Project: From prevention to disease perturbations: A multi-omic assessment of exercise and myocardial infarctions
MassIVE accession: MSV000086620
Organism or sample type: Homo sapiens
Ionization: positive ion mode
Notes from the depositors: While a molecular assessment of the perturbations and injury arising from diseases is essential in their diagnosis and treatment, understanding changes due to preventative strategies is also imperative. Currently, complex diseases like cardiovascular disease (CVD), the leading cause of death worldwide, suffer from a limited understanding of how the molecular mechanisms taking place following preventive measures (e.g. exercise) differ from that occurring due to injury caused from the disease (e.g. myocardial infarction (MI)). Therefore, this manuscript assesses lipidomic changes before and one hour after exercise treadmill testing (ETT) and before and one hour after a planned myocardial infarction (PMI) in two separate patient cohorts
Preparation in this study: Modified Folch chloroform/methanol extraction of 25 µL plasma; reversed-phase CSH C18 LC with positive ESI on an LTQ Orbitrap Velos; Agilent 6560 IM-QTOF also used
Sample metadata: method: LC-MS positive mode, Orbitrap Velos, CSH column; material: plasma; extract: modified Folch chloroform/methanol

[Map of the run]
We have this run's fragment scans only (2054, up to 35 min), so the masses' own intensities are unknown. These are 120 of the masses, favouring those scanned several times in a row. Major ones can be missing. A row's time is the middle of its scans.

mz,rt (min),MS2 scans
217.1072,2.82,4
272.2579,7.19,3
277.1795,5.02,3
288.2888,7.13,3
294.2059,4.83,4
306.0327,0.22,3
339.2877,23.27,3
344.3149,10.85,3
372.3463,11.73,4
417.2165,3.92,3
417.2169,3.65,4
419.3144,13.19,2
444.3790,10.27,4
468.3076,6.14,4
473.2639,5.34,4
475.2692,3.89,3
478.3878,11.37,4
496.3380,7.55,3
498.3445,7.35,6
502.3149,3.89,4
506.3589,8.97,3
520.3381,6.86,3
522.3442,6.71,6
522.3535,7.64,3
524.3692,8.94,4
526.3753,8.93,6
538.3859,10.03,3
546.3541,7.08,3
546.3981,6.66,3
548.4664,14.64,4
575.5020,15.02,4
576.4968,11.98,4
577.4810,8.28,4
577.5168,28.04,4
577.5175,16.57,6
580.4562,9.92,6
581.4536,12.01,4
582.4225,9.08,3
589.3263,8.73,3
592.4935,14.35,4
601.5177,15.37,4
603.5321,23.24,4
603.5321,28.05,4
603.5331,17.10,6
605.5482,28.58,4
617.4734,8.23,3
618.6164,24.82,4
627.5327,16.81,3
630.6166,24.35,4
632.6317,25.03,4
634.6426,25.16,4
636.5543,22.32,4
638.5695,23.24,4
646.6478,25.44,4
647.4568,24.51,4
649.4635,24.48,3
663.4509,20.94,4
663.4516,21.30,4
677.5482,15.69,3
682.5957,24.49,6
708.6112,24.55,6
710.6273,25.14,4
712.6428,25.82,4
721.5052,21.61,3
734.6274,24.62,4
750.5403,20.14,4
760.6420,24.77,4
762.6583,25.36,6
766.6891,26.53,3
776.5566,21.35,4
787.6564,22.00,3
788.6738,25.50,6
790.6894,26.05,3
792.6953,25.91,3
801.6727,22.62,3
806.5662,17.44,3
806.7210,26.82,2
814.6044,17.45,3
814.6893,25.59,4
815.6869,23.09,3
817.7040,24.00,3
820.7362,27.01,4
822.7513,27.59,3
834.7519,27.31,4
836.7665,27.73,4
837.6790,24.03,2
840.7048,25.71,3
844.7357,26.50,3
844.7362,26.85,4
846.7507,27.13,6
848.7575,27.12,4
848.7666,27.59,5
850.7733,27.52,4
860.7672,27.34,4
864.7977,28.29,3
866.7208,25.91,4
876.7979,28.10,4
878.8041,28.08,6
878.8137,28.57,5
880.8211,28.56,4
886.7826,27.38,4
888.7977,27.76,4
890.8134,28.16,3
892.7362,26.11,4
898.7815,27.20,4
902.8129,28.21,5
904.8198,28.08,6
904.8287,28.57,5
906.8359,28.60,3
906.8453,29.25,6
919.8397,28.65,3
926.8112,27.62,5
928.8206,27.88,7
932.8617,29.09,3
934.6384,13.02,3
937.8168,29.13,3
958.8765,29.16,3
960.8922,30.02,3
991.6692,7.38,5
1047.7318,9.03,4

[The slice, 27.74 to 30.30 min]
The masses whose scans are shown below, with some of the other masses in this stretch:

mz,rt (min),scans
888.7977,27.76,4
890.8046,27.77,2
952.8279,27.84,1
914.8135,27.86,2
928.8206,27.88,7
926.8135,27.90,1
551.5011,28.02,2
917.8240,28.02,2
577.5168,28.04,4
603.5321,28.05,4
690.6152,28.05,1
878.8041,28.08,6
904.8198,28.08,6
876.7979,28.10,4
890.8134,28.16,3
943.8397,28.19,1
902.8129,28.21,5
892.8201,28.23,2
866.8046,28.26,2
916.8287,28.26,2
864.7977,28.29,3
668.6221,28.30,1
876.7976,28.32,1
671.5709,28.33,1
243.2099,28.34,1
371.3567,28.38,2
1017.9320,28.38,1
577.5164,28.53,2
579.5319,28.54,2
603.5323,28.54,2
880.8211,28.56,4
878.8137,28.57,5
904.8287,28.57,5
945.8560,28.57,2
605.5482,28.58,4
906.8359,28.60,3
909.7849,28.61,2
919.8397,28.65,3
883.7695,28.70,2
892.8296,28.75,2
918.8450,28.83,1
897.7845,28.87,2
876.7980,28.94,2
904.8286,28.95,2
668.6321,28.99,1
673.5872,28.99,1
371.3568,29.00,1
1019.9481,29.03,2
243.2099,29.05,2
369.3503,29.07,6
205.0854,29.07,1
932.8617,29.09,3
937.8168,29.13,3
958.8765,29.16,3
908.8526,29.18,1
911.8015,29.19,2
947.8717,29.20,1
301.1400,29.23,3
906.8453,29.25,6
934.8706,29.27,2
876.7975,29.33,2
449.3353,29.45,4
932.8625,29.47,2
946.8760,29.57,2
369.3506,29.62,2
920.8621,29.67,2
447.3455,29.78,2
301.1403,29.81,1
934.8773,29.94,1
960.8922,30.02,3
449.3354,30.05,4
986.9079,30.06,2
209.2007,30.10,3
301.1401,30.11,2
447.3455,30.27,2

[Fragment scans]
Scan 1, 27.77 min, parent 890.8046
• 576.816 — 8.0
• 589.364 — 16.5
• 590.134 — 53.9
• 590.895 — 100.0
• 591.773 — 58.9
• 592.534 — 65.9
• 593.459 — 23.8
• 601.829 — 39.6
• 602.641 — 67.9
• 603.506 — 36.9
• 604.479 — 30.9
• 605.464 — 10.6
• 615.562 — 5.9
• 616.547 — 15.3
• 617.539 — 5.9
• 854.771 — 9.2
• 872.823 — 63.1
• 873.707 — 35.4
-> Best ion formula, uncertain: C56H106NO6+. What was isolated is the M+2 isotope of that ion.

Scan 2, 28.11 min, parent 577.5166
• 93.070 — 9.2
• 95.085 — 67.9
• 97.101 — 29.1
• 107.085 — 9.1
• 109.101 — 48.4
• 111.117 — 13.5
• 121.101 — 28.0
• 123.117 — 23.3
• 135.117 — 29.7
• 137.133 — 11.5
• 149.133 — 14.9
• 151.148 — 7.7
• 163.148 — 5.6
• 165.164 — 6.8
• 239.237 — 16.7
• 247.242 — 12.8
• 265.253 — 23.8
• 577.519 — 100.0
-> The ion is C37H69O4+.
Fragment ions: 93.070 C7H9+; 95.085 C7H11+; 97.101 C7H13+; 107.085 C8H11+; 109.101 C8H13+; 111.117 C8H15+; 121.101 C9H13+; 123.117 C9H15+; 135.117 C10H15+; 137.133 C10H17+; 149.133 C11H17+; 151.148 C11H19+; 163.148 C12H19+; 165.164 C12H21+; 239.237 C16H31O+; 247.242 C18H31+; 265.253 C18H33O+; 577.519 C37H69O4+ precursor

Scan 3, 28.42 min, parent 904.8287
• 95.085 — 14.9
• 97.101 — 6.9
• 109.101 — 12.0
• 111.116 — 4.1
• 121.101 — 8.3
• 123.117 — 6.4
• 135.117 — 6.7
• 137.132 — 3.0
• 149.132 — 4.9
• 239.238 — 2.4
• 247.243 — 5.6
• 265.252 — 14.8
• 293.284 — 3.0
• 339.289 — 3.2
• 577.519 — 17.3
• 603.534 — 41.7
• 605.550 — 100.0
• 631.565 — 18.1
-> [M+NH4]+ of TG 54:2, C57H106O6 (rule-based lipid annotation).
Fragment ions: 95.085 C7H11+; 97.101 C7H13+; 109.101 C8H13+; 111.116 C8H15+; 121.101 C9H13+; 123.117 C9H15+; 135.117 C10H15+; 149.132 C11H17+; 247.243 C18H31+; 265.252 C18H33O+; 577.519 C37H69O4+; 603.534 C39H71O4+; 605.550 C39H73O4+; 631.565 C41H75O4+

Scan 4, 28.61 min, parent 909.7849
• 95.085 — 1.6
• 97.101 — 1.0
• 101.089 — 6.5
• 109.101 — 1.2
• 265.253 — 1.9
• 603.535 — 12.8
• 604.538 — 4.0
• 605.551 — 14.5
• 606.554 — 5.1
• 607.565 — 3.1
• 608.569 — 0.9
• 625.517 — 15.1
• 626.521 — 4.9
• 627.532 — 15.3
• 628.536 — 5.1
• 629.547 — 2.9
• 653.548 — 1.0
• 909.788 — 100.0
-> Appears at about the same time as scan 3, and together they fit one molecule, C57H106O6, as [M+NH4]+ there and [M+Na]+ here. That would make the ion C57H106NaO6+.
Fragment ions: 95.085 C7H11+; 97.101 C7H13+; 109.101 C8H13+; 265.253 C18H33O+; 603.535 C39H71O4+; 605.551 C39H73O4+; 625.517 C39H70NaO4+; 653.548 C41H74NaO4+; 909.788 C57H106NaO6+ precursor

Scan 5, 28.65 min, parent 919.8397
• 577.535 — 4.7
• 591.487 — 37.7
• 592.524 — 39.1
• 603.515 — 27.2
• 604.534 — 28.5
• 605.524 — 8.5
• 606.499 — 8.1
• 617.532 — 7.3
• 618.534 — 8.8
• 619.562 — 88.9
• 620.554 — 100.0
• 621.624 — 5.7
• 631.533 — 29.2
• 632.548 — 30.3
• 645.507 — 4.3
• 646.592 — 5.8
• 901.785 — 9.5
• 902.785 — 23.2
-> Best ion formula, uncertain: C57H111N2O6+. This ion alone may not settle the call.

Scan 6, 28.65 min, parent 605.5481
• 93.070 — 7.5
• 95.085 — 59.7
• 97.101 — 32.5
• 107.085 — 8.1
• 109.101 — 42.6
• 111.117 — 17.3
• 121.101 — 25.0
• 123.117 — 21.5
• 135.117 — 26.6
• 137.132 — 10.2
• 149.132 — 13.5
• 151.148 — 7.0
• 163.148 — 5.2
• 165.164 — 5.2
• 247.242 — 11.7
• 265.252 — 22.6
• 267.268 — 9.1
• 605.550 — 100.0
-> The ion is C39H73O4+. Class: Glycerolipids.
Fragment ions: 93.070 C7H9+; 95.085 C7H11+; 97.101 C7H13+; 107.085 C8H11+; 109.101 C8H13+; 111.117 C8H15+; 121.101 C9H13+; 123.117 C9H15+; 135.117 C10H15+; 137.132 C10H17+; 149.132 C11H17+; 151.148 C11H19+; 163.148 C12H19+; 165.164 C12H21+; 247.242 C18H31+; 265.252 C18H33O+; 267.268 C18H35O+; 605.550 C39H73O4+ precursor

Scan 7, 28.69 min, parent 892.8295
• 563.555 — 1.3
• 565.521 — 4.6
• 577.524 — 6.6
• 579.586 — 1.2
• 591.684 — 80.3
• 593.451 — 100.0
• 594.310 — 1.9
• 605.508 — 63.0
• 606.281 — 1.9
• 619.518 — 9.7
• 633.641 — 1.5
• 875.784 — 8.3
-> Best ion formula, uncertain: C56H110NO6+. Some main peaks are unassigned, so the spectrum may be mixed.

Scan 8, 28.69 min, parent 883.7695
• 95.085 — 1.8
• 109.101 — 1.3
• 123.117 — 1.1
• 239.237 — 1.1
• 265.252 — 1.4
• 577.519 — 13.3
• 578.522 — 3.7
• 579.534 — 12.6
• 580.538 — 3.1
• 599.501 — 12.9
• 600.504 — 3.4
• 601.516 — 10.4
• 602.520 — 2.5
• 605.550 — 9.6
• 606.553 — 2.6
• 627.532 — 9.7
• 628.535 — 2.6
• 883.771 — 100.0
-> C55H104NaO6+; most likely C55H104O6 as [M+Na]+. No structure assigned. Class: Glycerolipids.
Fragment ions: 95.085 C7H11+; 109.101 C8H13+; 123.117 C9H15+; 239.237 C16H31O+; 265.252 C18H33O+; 577.519 C37H69O4+; 599.501 C37H68NaO4+; 605.550 C39H73O4+; 627.532 C39H72NaO4+; 883.771 C55H104NaO6+ precursor

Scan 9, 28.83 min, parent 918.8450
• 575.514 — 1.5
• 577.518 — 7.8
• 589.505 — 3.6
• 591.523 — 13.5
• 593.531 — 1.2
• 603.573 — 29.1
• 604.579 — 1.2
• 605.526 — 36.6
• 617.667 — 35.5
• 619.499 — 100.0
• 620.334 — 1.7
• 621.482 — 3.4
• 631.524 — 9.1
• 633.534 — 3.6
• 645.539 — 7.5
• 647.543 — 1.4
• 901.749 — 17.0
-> The ion is C58H112NO6+. This scan alone may not settle the call. Some main peaks are unassigned, so the spectrum may be mixed.

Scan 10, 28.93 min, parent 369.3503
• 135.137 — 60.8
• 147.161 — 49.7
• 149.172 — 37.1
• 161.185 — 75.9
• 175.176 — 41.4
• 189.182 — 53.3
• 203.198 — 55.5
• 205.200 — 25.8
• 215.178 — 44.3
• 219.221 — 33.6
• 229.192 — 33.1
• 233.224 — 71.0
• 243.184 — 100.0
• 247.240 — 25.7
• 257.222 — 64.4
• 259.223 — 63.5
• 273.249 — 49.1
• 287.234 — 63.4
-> Best ion formula, uncertain: C27H45+. This scan alone may not settle the call. Some main peaks are unassigned, so the spectrum may be mixed.

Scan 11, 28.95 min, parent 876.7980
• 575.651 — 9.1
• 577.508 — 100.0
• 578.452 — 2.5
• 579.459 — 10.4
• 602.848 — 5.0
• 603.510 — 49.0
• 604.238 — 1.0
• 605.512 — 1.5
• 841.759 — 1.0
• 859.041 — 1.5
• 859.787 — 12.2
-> Best ion formula, uncertain: C55H106NO6+.
Fragment ions: 577.508 C36H67NO4+•; 579.459 C35H63O6+

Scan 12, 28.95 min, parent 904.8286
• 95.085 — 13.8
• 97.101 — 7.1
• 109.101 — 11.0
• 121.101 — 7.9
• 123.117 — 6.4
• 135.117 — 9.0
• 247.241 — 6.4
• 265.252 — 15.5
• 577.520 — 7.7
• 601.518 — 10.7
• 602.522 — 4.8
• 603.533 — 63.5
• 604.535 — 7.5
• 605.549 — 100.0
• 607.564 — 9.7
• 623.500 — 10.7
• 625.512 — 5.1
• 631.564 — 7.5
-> Lipid: TG 54:2 (C57H106O6, [M+NH4]+).
Fragment ions: 95.085 C7H11+; 97.101 C7H13+; 109.101 C8H13+; 121.101 C9H13+; 123.117 C9H15+; 135.117 C10H15+; 247.241 C18H31+; 265.252 C18H33O+; 577.520 C37H69O4+; 603.533 C39H71O4+; 605.549 C39H73O4+; 607.564 C39H75O4+; 631.564 C41H75O4+

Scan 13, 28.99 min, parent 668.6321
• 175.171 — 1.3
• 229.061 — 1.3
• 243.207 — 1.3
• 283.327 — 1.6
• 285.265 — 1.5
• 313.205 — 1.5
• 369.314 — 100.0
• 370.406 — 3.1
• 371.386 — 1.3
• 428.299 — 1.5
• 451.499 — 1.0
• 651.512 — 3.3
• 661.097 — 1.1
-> Best ion formula, uncertain: C45H82NO2+.
Fragment ions: 369.314 C26H41O+

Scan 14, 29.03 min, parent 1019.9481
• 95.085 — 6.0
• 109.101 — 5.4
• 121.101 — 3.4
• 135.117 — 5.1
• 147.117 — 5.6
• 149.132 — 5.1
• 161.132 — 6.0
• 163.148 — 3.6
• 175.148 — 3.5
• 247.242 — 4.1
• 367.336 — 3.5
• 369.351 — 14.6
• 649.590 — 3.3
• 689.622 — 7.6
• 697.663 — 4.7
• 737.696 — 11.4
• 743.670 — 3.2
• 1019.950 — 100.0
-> C72H123O2+; most likely C72H122O2 as [M+H]+. No structure assigned. This scan alone may not settle the call.
Possible structures for C72H122O2 [M+H]+ (probability): 0.25 CC(C)CCCC(C)C1CCC2C3CC=C4CC(CCCCCCCCC=CCCCCCCCC(=O)OC5CCC6(C)C(=CCC7C6CCC6(C)C(C(C)CCCC(C)C)CCC76)C5)CCC4(C)C3CCC12C; 0.75 not listed
Fragment ions: 95.085 C7H11+; 109.101 C8H13+; 121.101 C9H13+; 135.117 C10H15+; 147.117 C11H15+; 149.132 C11H17+; 161.132 C12H17+; 163.148 C12H19+; 175.148 C13H19+; 247.242 C18H31+; 367.336 C27H43+; 369.351 C27H45+; 649.590 C45H77O2+; 689.622 C48H81O2+; 697.663 C51H85+; 737.696 C54H89+; 743.670 C52H87O2+; 1019.950 C72H123O2+ precursor

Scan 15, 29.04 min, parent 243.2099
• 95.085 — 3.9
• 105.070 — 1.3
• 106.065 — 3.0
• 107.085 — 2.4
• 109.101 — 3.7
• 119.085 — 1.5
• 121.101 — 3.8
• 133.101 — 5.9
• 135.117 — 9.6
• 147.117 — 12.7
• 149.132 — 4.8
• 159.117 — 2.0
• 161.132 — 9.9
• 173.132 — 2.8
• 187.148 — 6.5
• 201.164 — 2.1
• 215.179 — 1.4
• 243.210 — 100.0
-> The ion is C18H27+.
Fragment ions: 95.085 C7H11+ (C11H16 lost); 105.070 C8H9+ (C10H18 lost); 107.085 C8H11+ (C10H16 lost); 109.101 C8H13+ (C10H14 lost); 119.085 C9H11+ (C9H16 lost); 121.101 C9H13+ (C9H14 lost); 133.101 C10H13+ (C8H14 lost); 135.117 C10H15+ (C8H12 lost); 147.117 C11H15+ (C7H12 lost); 149.132 C11H17+ (C7H10 lost); 159.117 C12H15+ (C6H12 lost); 161.132 C12H17+ (C6H10 lost); 173.132 C13H17+ (C5H10 lost); 187.148 C14H19+ (C4H8 lost); 201.164 C15H21+ (C3H6 lost); 215.179 C16H23+ (C2H4 lost); 243.210 C18H27+ precursor

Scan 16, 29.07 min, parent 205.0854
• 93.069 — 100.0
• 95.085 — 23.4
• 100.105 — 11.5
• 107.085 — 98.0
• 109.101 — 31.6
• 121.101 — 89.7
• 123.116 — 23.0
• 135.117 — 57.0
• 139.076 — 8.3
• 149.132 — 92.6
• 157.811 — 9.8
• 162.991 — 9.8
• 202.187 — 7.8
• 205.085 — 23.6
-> The ion is C12H13O3+.
Fragment ions: 93.069 C7H9+ (C5H4O3 lost); 107.085 C8H11+ (C4H2O3 lost); 121.101 C9H13+ (C3O3 lost); 139.076 C8H11O2+ (C4H2O lost); 205.085 C12H13O3+ precursor

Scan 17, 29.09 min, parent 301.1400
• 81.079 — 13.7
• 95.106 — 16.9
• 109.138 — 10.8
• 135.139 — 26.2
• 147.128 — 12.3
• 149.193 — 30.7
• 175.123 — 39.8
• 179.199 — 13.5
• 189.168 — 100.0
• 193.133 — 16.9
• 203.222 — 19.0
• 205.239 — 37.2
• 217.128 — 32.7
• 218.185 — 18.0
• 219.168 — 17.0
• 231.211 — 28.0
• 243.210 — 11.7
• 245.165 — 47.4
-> Best ion formula, uncertain: C16H22NaO4+.

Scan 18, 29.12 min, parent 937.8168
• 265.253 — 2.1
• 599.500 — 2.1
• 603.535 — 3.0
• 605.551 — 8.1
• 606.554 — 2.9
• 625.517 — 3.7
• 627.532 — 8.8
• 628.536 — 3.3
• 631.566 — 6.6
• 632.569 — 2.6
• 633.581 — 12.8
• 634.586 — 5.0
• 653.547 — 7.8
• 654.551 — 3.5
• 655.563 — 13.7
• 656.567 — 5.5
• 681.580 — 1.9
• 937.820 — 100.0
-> C59H110NaO6+; most likely C59H110O6 as [M+Na]+. No structure assigned.
Fragment ions: 265.253 C18H33O+; 603.535 C39H71O4+; 605.551 C39H73O4+; 625.517 C39H70NaO4+; 631.566 C41H75O4+; 633.581 C41H77O4+; 653.547 C41H74NaO4+; 681.580 C43H78NaO4+; 937.820 C59H110NaO6+ precursor

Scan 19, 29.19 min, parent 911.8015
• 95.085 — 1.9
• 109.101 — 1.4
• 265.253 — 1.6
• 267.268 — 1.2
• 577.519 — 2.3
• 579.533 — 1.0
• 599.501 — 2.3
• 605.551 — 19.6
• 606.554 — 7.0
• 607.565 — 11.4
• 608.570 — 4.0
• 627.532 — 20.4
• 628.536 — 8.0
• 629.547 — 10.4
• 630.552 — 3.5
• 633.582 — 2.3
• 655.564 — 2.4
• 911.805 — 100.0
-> C57H108NaO6+; most likely C57H108O6 as [M+Na]+. No structure assigned. Class: Glycerolipids.
Fragment ions: 95.085 C7H11+; 109.101 C8H13+; 265.253 C18H33O+; 267.268 C18H35O+; 577.519 C37H69O4+; 599.501 C37H68NaO4+; 605.551 C39H73O4+; 627.532 C39H72NaO4+; 633.582 C41H77O4+; 655.564 C41H76NaO4+; 911.805 C57H108NaO6+ precursor

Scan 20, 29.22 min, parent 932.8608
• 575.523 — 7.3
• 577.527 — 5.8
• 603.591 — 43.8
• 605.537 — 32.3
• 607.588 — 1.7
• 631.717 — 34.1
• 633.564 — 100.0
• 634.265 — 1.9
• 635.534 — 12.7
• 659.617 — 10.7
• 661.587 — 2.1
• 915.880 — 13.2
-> Appears at about the same time as scan 18, and together they fit one molecule, C59H110O6, as [M+Na]+ there and [M+NH4]+ here. The ion is then C59H114NO6+.

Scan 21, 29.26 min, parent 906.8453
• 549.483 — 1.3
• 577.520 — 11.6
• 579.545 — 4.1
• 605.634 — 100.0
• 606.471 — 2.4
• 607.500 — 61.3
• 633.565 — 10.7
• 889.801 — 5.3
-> Comes out with scan 19, and together they fit one molecule, C57H108O6, as [M+Na]+ there and [M+NH4]+ here. That would make the ion C57H112NO6+.

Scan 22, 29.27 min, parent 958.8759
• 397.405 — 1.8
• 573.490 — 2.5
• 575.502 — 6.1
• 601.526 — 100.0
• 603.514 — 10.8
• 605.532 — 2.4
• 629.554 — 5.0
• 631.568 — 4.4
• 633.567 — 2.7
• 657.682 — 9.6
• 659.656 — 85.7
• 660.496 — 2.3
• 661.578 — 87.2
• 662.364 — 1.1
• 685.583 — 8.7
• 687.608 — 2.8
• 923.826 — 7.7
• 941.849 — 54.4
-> The ion is C61H116NO6+. Class: Glycerolipids.
Fragment ions: 575.502 C37H67O4+; 661.578 C42H77O5+; 941.849 C61H113O6+ (NH3 lost)

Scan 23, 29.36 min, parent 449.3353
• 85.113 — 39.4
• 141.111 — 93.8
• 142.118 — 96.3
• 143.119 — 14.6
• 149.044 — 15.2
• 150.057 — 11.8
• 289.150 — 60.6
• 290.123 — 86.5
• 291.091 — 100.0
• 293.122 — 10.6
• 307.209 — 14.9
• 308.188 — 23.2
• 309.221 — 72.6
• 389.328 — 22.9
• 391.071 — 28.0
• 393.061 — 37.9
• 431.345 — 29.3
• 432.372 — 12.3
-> Best ion formula, uncertain: C26H45N2O4+. This scan alone may not settle the call. Some main peaks are unassigned, so the spectrum may be mixed.

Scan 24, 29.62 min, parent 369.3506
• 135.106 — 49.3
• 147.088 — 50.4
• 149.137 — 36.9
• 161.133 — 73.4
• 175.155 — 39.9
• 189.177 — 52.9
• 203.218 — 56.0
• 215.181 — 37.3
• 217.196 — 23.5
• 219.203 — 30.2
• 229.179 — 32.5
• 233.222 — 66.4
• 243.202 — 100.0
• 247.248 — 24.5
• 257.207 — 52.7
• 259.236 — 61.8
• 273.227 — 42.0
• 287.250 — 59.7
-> Best ion formula, uncertain: C27H45+. This scan alone may not settle the call. Some main peaks are unassigned, so the spectrum may be mixed.

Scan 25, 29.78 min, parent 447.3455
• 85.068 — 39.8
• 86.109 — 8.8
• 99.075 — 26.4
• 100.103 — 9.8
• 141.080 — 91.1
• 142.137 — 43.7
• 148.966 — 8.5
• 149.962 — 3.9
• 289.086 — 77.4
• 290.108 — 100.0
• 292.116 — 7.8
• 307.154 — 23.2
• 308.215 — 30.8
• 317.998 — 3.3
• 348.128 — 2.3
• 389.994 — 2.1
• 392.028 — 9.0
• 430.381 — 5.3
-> The ion is C28H47O4+. This scan alone may not settle the call. Some main peaks are unassigned, so the spectrum may be mixed.

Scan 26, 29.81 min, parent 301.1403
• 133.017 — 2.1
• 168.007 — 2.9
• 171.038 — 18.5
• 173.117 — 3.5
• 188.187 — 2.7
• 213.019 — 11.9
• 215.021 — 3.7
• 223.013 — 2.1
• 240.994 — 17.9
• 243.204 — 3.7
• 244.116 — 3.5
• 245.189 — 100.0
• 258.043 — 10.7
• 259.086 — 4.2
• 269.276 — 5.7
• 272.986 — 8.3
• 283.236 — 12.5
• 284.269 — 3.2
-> Best ion formula, uncertain: C16H22NaO4+. This scan alone may not settle the call.

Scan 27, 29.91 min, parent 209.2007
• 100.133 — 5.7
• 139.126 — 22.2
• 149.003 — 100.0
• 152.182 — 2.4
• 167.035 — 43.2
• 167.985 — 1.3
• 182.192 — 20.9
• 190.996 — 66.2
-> The ion is C13H25N2+. This scan alone may not settle the call. Some main peaks are unassigned, so the spectrum may be mixed.

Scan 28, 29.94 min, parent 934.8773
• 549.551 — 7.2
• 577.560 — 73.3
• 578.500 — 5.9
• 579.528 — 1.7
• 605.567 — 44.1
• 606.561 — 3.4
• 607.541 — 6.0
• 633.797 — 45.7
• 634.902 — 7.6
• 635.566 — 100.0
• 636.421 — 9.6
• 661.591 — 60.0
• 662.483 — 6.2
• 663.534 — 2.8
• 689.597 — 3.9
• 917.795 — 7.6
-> Best ion formula, uncertain: C59H116NO6+.

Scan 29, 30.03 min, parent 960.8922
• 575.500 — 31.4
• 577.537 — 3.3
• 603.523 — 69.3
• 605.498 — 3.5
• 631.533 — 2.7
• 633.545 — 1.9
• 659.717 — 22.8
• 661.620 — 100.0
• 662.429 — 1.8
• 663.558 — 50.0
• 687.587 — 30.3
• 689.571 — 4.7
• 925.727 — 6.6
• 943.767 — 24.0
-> The ion is C61H118NO6+.

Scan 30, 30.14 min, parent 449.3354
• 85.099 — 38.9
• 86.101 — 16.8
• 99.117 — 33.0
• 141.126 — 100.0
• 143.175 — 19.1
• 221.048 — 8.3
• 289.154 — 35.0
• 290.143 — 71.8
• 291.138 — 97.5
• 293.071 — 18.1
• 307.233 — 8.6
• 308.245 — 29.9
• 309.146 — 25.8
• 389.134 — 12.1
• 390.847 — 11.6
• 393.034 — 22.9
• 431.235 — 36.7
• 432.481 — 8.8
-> Best ion formula, uncertain: C26H45N2O4+. This scan alone may not settle the call. Some main peaks are unassigned, so the spectrum may be mixed.

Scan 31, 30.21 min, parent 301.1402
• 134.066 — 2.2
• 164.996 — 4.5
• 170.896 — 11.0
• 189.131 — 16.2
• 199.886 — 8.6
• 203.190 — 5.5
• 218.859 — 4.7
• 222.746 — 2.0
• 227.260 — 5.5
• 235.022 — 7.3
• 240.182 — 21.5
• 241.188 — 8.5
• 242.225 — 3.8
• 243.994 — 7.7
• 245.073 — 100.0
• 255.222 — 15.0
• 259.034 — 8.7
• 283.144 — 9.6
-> Best ion formula, uncertain: C16H22NaO4+. This scan alone may not settle the call.

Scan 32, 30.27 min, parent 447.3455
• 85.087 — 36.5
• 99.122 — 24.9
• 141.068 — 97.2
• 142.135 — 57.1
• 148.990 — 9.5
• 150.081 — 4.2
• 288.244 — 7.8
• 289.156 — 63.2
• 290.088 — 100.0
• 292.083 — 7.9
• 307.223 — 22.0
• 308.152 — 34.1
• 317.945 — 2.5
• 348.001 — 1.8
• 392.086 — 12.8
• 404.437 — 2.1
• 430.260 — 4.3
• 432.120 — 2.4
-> Best ion formula, uncertain: C28H47O4+. This scan alone may not settle the call. Some main peaks are unassigned, so the spectrum may be mixed.

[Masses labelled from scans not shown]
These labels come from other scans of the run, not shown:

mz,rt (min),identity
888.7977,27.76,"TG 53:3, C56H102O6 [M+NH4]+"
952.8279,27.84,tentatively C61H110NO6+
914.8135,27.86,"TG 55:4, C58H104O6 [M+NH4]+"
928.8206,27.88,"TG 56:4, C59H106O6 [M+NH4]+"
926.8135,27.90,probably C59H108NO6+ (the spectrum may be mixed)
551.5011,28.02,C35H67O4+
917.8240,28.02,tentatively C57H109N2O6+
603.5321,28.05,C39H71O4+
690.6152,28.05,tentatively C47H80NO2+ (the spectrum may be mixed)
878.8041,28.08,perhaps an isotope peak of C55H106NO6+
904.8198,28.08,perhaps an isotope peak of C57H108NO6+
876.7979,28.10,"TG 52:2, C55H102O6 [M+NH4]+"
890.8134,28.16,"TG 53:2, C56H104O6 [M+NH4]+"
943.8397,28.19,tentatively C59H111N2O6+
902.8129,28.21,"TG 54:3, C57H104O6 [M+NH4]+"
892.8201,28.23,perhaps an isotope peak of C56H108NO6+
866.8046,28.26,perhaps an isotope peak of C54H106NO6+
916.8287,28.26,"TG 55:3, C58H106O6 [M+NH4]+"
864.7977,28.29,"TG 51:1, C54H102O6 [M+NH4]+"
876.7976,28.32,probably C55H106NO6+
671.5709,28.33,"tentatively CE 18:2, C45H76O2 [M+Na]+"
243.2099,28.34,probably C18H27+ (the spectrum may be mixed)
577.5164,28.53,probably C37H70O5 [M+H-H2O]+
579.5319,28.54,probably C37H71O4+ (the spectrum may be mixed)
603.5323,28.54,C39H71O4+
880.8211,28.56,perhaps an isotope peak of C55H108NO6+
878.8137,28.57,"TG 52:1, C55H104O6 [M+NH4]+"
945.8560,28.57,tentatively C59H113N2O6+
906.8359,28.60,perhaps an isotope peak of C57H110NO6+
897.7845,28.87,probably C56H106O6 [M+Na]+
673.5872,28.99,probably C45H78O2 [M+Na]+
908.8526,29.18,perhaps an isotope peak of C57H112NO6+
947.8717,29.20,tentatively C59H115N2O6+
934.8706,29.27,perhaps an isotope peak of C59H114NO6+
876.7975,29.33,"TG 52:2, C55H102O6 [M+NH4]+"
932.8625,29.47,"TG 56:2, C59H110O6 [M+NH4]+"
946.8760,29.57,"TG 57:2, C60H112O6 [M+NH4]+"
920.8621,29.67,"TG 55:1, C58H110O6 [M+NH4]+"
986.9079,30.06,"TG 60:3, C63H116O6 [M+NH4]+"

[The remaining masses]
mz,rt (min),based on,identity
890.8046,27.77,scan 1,perhaps an isotope peak of C56H106NO6+
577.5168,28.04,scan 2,C37H69O4+
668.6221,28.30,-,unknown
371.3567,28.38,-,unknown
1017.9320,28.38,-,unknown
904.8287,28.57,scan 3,"TG 54:2, C57H106O6 [M+NH4]+"
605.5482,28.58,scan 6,C39H73O4+
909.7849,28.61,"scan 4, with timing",probably [M+Na]+ of the molecule that gives 904.8287 (TG 54:2)
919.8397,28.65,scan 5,tentatively C57H111N2O6+
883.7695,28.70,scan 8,probably C55H104O6 [M+Na]+
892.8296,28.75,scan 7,tentatively C56H110NO6+ (the spectrum may be mixed)
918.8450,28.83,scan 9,probably C58H112NO6+ (the spectrum may be mixed)
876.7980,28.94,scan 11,tentatively C55H106NO6+
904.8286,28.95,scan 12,"TG 54:2, C57H106O6 [M+NH4]+"
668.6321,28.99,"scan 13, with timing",probably [M+NH4]+ of the molecule that gives 673.5872 (C45H78O2)
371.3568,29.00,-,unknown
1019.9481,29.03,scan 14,probably C72H122O2 [M+H]+
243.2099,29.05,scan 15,C18H27+
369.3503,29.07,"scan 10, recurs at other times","tentatively C27H45+ (the spectrum may be mixed) (perhaps background, or a peak's tail)"
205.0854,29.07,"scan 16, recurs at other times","C12H13O3+ (perhaps background, or a peak's tail)"
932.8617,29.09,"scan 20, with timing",probably [M+NH4]+ of the molecule that gives 937.8168 (C59H110O6)
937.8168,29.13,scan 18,probably C59H110O6 [M+Na]+
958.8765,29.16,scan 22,C61H116NO6+
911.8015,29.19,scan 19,probably C57H108O6 [M+Na]+
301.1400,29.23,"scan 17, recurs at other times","tentatively C16H22NaO4+ (perhaps background, or a peak's tail)"
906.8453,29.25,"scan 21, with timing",probably [M+NH4]+ of the molecule that gives 911.8015 (C57H108O6)
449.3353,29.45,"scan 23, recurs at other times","tentatively C26H45N2O4+ (the spectrum may be mixed) (perhaps background, or a peak's tail)"
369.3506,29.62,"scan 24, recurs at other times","tentatively C27H45+ (the spectrum may be mixed) (perhaps background, or a peak's tail)"
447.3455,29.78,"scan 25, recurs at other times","probably C28H47O4+ (the spectrum may be mixed) (perhaps background, or a peak's tail)"
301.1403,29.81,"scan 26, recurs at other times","tentatively C16H22NaO4+ (perhaps background, or a peak's tail)"
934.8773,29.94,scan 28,tentatively C59H116NO6+
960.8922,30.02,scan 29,probably C61H118NO6+
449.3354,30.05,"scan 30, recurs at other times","tentatively C26H45N2O4+ (the spectrum may be mixed) (perhaps background, or a peak's tail)"
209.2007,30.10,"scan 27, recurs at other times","probably C13H25N2+ (the spectrum may be mixed) (perhaps background, or a peak's tail)"
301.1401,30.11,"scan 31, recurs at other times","tentatively C16H22NaO4+ (perhaps background, or a peak's tail)"
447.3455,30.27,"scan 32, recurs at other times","tentatively C28H47O4+ (the spectrum may be mixed) (perhaps background, or a peak's tail)"

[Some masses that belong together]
- At 28.57 min, 2 masses probably come from one molecule, TG 54:2 (C57H106O6): 904.8287 [M+NH4]+ and 909.7849 [M+Na]+.
- At 28.99 min, 2 masses probably come from one molecule, C45H78O2: 673.5872 [M+Na]+ and 668.6321 [M+NH4]+.
- At 29.13 min, 2 masses probably come from one molecule, C59H110O6: 937.8168 [M+Na]+ and 932.8617 [M+NH4]+.
- At 29.19 min, 2 masses probably come from one molecule, C57H108O6: 911.8015 [M+Na]+ and 906.8453 [M+NH4]+.